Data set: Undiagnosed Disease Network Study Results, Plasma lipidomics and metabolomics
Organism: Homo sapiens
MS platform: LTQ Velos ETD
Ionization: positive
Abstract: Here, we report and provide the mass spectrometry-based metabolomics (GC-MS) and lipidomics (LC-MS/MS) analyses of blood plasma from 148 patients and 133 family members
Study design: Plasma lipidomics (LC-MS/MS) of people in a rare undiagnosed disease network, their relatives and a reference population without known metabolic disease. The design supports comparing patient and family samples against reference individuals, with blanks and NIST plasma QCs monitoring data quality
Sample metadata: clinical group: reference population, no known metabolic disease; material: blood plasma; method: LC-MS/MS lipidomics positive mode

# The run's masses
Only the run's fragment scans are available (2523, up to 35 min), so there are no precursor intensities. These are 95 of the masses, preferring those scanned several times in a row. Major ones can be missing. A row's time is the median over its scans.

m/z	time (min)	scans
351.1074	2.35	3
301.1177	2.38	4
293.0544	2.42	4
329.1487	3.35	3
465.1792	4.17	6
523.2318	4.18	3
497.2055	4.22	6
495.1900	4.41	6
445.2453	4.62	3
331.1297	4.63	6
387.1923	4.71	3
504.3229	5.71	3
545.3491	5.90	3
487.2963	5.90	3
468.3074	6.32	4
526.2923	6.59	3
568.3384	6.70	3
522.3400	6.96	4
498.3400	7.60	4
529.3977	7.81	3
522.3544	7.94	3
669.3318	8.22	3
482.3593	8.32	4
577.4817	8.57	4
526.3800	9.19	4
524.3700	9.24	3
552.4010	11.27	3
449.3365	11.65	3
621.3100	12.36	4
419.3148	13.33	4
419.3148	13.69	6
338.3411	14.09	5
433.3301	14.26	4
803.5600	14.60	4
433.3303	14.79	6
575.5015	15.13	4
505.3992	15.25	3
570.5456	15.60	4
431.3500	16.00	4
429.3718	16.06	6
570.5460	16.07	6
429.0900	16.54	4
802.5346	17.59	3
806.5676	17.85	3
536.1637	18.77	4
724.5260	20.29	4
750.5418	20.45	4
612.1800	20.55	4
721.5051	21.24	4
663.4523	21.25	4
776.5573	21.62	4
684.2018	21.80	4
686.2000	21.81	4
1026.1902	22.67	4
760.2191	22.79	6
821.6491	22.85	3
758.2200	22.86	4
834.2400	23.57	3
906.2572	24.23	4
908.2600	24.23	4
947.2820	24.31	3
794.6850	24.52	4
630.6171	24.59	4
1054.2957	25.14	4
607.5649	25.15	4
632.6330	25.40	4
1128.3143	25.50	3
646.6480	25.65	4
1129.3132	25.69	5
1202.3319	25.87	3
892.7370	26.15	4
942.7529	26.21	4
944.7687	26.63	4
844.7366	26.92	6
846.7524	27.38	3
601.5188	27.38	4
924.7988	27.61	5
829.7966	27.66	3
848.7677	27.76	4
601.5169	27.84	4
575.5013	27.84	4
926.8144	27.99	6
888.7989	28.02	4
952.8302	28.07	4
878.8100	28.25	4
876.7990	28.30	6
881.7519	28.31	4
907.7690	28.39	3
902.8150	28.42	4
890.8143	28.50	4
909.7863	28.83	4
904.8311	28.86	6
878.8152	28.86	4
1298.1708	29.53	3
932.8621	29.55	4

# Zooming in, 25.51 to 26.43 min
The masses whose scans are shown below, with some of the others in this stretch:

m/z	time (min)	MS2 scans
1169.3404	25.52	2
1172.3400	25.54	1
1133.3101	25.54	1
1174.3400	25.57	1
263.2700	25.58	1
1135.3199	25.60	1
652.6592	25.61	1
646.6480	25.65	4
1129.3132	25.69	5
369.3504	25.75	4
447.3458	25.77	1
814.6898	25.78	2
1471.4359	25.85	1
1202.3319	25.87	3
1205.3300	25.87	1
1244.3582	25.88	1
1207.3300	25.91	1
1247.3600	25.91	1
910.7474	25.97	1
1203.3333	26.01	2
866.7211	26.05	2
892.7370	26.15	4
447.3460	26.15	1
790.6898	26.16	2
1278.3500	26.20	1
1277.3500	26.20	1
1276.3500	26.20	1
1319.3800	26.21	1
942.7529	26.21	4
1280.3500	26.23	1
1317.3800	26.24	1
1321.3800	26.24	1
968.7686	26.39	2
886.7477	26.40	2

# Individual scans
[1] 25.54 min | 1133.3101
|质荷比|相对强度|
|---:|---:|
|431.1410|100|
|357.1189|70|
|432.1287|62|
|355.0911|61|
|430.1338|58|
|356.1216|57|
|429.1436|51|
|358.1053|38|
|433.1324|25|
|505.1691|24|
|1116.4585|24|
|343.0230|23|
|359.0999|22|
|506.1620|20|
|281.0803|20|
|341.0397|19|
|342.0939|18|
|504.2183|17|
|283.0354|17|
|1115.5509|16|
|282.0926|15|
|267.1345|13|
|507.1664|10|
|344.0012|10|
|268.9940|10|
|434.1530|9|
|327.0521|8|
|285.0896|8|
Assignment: Likely siloxane background ion. This scan alone may not settle the call.

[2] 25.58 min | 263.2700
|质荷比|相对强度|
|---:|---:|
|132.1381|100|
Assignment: Ion formula probably C14H35N2O2+.
Peaks:
- 132.1381: C7H18NO+

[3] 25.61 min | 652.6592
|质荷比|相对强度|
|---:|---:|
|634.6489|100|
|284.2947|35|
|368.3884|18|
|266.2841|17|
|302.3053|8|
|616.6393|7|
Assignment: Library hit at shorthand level: Cer 42:0;O2 | C42H85NO3 | [M+H]+.
Peaks:
- 266.2841: C18H36N+
- 284.2947: C18H38NO+
- 302.3053: C18H40NO2+
- 368.3884: C24H50NO+
- 616.6393: C42H82NO+ loss of 2 H2O
- 634.6489: C42H84NO2+ loss of H2O

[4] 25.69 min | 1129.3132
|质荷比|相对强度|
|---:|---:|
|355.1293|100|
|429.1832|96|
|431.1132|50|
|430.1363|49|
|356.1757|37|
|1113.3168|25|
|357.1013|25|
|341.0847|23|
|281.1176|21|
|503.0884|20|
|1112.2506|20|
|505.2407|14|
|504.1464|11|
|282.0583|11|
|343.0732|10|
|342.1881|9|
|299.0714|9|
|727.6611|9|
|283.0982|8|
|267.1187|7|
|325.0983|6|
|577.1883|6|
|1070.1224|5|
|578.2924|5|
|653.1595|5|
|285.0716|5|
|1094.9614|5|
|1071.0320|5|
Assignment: Likely siloxane background ion. This scan alone may not settle the call.

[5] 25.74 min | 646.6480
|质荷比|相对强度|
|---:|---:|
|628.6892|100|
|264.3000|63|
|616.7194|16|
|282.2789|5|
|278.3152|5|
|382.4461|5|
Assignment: Ion formula C43H84NO2+; adduct and structure open. This scan alone may not settle the call. Much of the strong signal is not assigned to this ion.

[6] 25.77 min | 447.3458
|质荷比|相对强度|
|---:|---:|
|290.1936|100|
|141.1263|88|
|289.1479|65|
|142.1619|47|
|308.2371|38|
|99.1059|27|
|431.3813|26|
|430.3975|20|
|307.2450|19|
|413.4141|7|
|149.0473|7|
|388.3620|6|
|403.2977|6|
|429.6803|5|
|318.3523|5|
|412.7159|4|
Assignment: Ion formula probably C28H47O4+. This scan alone may not settle the call. Much of the strong signal is not assigned to this ion.

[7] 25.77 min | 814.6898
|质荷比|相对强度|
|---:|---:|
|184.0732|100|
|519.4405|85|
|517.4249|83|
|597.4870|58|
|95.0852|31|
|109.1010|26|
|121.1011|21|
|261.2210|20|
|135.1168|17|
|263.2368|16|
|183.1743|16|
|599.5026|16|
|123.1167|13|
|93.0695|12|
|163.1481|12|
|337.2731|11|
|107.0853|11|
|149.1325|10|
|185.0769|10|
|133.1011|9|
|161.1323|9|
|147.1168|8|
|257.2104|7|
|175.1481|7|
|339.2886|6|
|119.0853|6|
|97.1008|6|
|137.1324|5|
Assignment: [M+NH4]+ of TG 48:5, C51H88O6 (rule-based lipid annotation).
Peaks:
- 93.0695: C7H9+
- 95.0852: C7H11+
- 97.1008: C7H13+
- 107.0853: C8H11+
- 109.1010: C8H13+
- 119.0853: C9H11+
- 121.1011: C9H13+
- 123.1167: C9H15+
- 133.1011: C10H13+
- 135.1168: C10H15+
- 137.1324: C10H17+
- 147.1168: C11H15+
- 149.1325: C11H17+
- 161.1323: C12H17+
- 163.1481: C12H19+
- 175.1481: C13H19+
- 183.1743: C12H23O+
- 257.2104: C15H29O3+
- 261.2210: C18H29O+
- 263.2368: C18H31O+
- 337.2731: C21H37O3+
- 339.2886: C21H39O3+
- 517.4249: C33H57O4+
- 519.4405: C33H59O4+
- 597.4870: C39H65O4+
- 599.5026: C39H67O4+

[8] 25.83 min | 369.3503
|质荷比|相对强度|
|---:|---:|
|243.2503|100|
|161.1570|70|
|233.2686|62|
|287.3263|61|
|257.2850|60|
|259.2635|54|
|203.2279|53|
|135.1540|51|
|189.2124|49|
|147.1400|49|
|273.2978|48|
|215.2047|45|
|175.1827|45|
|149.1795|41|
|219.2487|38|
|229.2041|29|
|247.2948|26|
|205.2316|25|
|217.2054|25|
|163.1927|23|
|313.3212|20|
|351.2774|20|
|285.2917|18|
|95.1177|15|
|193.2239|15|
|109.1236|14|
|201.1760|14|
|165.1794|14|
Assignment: Ion formula probably C27H45+. This scan alone may not settle the call. Much of the strong signal is not assigned to this ion.

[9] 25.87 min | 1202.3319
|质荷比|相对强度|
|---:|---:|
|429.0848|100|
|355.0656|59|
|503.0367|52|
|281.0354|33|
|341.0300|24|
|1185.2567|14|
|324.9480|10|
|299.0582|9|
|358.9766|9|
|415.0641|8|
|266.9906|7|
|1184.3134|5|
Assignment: Likely siloxane background ion. This scan alone may not settle the call.

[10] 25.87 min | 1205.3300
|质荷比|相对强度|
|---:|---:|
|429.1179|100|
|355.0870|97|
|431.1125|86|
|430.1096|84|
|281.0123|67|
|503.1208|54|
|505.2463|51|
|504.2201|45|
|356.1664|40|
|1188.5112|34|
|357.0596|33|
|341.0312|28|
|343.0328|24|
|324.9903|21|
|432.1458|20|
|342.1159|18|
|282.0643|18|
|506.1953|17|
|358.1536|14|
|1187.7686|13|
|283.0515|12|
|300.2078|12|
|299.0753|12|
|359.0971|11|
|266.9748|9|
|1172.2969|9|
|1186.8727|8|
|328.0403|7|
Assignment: Likely siloxane background ion. This scan alone may not settle the call.

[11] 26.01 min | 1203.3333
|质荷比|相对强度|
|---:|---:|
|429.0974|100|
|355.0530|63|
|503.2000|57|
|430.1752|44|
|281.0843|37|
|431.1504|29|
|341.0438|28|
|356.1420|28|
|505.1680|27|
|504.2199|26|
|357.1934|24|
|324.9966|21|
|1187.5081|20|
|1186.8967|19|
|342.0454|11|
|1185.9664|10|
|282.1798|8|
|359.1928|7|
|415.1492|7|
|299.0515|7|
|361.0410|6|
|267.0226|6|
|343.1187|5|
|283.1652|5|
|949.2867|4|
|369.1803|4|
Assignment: Likely siloxane background ion. This scan alone may not settle the call.

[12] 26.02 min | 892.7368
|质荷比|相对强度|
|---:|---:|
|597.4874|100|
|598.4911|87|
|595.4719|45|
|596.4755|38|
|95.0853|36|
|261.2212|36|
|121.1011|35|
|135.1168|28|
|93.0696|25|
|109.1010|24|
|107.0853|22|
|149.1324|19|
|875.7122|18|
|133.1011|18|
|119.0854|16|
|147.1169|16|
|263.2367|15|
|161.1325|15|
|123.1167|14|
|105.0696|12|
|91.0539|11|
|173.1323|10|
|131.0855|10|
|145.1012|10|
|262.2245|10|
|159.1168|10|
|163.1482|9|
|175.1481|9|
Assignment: Level 3: TG 54:8 | C57H94O6 | [M+NH4]+.
Peaks:
- 91.0539: C7H7+
- 93.0696: C7H9+
- 95.0853: C7H11+
- 105.0696: C8H9+
- 107.0853: C8H11+
- 109.1010: C8H13+
- 119.0854: C9H11+
- 121.1011: C9H13+
- 123.1167: C9H15+
- 131.0855: C10H11+
- 133.1011: C10H13+
- 135.1168: C10H15+
- 145.1012: C11H13+
- 147.1169: C11H15+
- 149.1324: C11H17+
- 159.1168: C12H15+
- 161.1325: C12H17+
- 163.1482: C12H19+
- 173.1323: C13H17+
- 175.1481: C13H19+
- 261.2212: C18H29O+
- 263.2367: C18H31O+
- 595.4719: C39H63O4+
- 597.4874: C39H65O4+
- 875.7122: C57H95O6+ loss of NH3

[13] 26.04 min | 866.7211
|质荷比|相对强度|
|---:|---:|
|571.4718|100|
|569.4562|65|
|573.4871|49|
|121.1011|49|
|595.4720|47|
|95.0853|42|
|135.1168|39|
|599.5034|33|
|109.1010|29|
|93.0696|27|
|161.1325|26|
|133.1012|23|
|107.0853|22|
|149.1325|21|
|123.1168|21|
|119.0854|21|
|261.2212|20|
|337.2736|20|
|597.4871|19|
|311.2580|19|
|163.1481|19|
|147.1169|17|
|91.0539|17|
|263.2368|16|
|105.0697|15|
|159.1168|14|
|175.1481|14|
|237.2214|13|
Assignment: Level 3: TG 52:7 | C55H92O6 | [M+NH4]+. Only the total of carbons and double bonds is known.
Peaks:
- 91.0539: C7H7+
- 93.0696: C7H9+
- 95.0853: C7H11+
- 105.0697: C8H9+
- 107.0853: C8H11+
- 109.1010: C8H13+
- 119.0854: C9H11+
- 121.1011: C9H13+
- 123.1168: C9H15+
- 133.1012: C10H13+
- 135.1168: C10H15+
- 147.1169: C11H15+
- 149.1325: C11H17+
- 159.1168: C12H15+
- 161.1325: C12H17+
- 163.1481: C12H19+
- 175.1481: C13H19+
- 237.2214: C16H29O+
- 261.2212: C18H29O+
- 263.2368: C18H31O+
- 311.2580: C19H35O3+
- 337.2736: C21H37O3+
- 569.4562: C37H61O4+
- 571.4718: C37H63O4+
- 573.4871: C37H65O4+
- 595.4720: C39H63O4+
- 597.4871: C39H65O4+
- 599.5034: C39H67O4+

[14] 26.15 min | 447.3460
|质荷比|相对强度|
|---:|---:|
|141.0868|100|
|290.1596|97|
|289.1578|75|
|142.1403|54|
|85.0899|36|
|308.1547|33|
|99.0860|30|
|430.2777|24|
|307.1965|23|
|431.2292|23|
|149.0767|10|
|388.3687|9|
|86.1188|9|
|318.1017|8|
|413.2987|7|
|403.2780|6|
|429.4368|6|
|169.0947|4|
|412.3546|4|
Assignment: Ion formula probably C28H47O4+. This scan alone may not settle the call. Much of the strong signal is not assigned to this ion.

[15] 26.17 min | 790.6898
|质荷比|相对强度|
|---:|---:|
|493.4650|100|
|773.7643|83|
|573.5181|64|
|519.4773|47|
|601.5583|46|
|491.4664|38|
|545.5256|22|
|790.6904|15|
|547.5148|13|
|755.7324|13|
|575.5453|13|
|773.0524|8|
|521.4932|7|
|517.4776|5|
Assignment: Ion formula C49H92NO6+; adduct and structure open. This scan alone may not settle the call.

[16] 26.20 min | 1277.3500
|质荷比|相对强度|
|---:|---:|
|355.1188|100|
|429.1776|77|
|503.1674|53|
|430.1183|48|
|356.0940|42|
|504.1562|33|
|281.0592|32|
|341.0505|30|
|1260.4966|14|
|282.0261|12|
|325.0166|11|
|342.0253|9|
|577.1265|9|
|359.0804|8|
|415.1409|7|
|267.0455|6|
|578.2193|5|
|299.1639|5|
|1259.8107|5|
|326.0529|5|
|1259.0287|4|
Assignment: Likely siloxane background ion. This scan alone may not settle the call.

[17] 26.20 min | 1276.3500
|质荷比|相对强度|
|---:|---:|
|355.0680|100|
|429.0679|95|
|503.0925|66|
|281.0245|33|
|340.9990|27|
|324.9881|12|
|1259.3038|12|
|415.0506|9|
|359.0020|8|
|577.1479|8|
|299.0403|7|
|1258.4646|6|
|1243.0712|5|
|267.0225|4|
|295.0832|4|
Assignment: Likely siloxane background ion. This scan alone may not settle the call.

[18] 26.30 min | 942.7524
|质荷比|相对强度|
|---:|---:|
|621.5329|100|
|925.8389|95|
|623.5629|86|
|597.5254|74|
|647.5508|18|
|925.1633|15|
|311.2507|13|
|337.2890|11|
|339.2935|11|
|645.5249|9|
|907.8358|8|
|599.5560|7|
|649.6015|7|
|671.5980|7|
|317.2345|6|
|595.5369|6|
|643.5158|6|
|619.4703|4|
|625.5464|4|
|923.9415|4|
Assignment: Ion formula probably C61H100NO6+. Likely class: Glycerolipids.
Peaks:
- 337.2890: C25H37+
- 599.5560: C44H71+
- 619.4703: C41H63O4+
- 621.5329: C38H71NO5+•
- 623.5629: C42H73NO2+•
- 645.5249: C44H69O3+
- 671.5980: C44H79O4+

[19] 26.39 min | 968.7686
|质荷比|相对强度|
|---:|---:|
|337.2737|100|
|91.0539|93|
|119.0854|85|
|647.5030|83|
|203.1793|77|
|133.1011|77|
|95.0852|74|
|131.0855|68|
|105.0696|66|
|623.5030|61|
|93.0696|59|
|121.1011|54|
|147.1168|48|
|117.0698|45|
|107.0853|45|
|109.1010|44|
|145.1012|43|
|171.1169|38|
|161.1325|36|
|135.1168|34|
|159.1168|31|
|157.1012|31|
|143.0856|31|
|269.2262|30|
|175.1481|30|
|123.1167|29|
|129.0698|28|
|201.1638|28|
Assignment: [M+NH4]+ of TG 60:12, C63H98O6 (rule-based lipid annotation). Sum composition; the individual chains are not resolved.
Peaks:
- 91.0539: C7H7+
- 93.0696: C7H9+
- 95.0852: C7H11+
- 105.0696: C8H9+
- 107.0853: C8H11+
- 109.1010: C8H13+
- 117.0698: C9H9+
- 119.0854: C9H11+
- 121.1011: C9H13+
- 123.1167: C9H15+
- 129.0698: C10H9+
- 131.0855: C10H11+
- 133.1011: C10H13+
- 135.1168: C10H15+
- 143.0856: C11H11+
- 145.1012: C11H13+
- 147.1168: C11H15+
- 157.1012: C12H13+
- 159.1168: C12H15+
- 161.1325: C12H17+
- 171.1169: C13H15+
- 175.1481: C13H19+
- 201.1638: C15H21+
- 203.1793: C15H23+
- 269.2262: C20H29+
- 337.2737: C21H37O3+
- 623.5030: C41H67O4+
- 647.5030: C43H67O4+

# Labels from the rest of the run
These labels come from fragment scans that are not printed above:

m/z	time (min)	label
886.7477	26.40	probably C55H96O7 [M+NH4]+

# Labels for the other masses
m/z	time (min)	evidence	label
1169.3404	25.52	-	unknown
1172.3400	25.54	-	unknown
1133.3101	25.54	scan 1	probably a siloxane background ion
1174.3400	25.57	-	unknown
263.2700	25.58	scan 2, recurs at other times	tentatively C14H35N2O2+ (perhaps background, or a peak's tail)
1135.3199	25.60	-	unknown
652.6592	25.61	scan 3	putatively Cer 42:0;O2, C42H85NO3 [M+H]+
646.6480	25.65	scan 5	probably C43H84NO2+ (the spectrum may be mixed)
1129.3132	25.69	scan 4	probably a siloxane background ion
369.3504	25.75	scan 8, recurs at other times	tentatively C27H45+ (the spectrum may be mixed) (perhaps background, or a peak's tail)
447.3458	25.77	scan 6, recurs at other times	tentatively C28H47O4+ (the spectrum may be mixed) (perhaps background, or a peak's tail)
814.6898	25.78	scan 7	TG 48:5, C51H88O6 [M+NH4]+
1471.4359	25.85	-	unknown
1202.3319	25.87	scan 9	probably a siloxane background ion
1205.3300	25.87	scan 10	probably a siloxane background ion
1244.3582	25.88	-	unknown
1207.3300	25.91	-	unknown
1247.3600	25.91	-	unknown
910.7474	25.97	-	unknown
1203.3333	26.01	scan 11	probably a siloxane background ion
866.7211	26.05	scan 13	TG 52:7, C55H92O6 [M+NH4]+
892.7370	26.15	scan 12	TG 54:8, C57H94O6 [M+NH4]+
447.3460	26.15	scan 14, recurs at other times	tentatively C28H47O4+ (the spectrum may be mixed) (perhaps background, or a peak's tail)
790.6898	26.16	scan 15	probably C49H92NO6+
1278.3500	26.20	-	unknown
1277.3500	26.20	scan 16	probably a siloxane background ion
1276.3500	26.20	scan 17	probably a siloxane background ion
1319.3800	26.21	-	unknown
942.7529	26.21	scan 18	tentatively C61H100NO6+
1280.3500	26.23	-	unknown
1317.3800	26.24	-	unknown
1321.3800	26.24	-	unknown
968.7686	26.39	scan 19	TG 60:12, C63H98O6 [M+NH4]+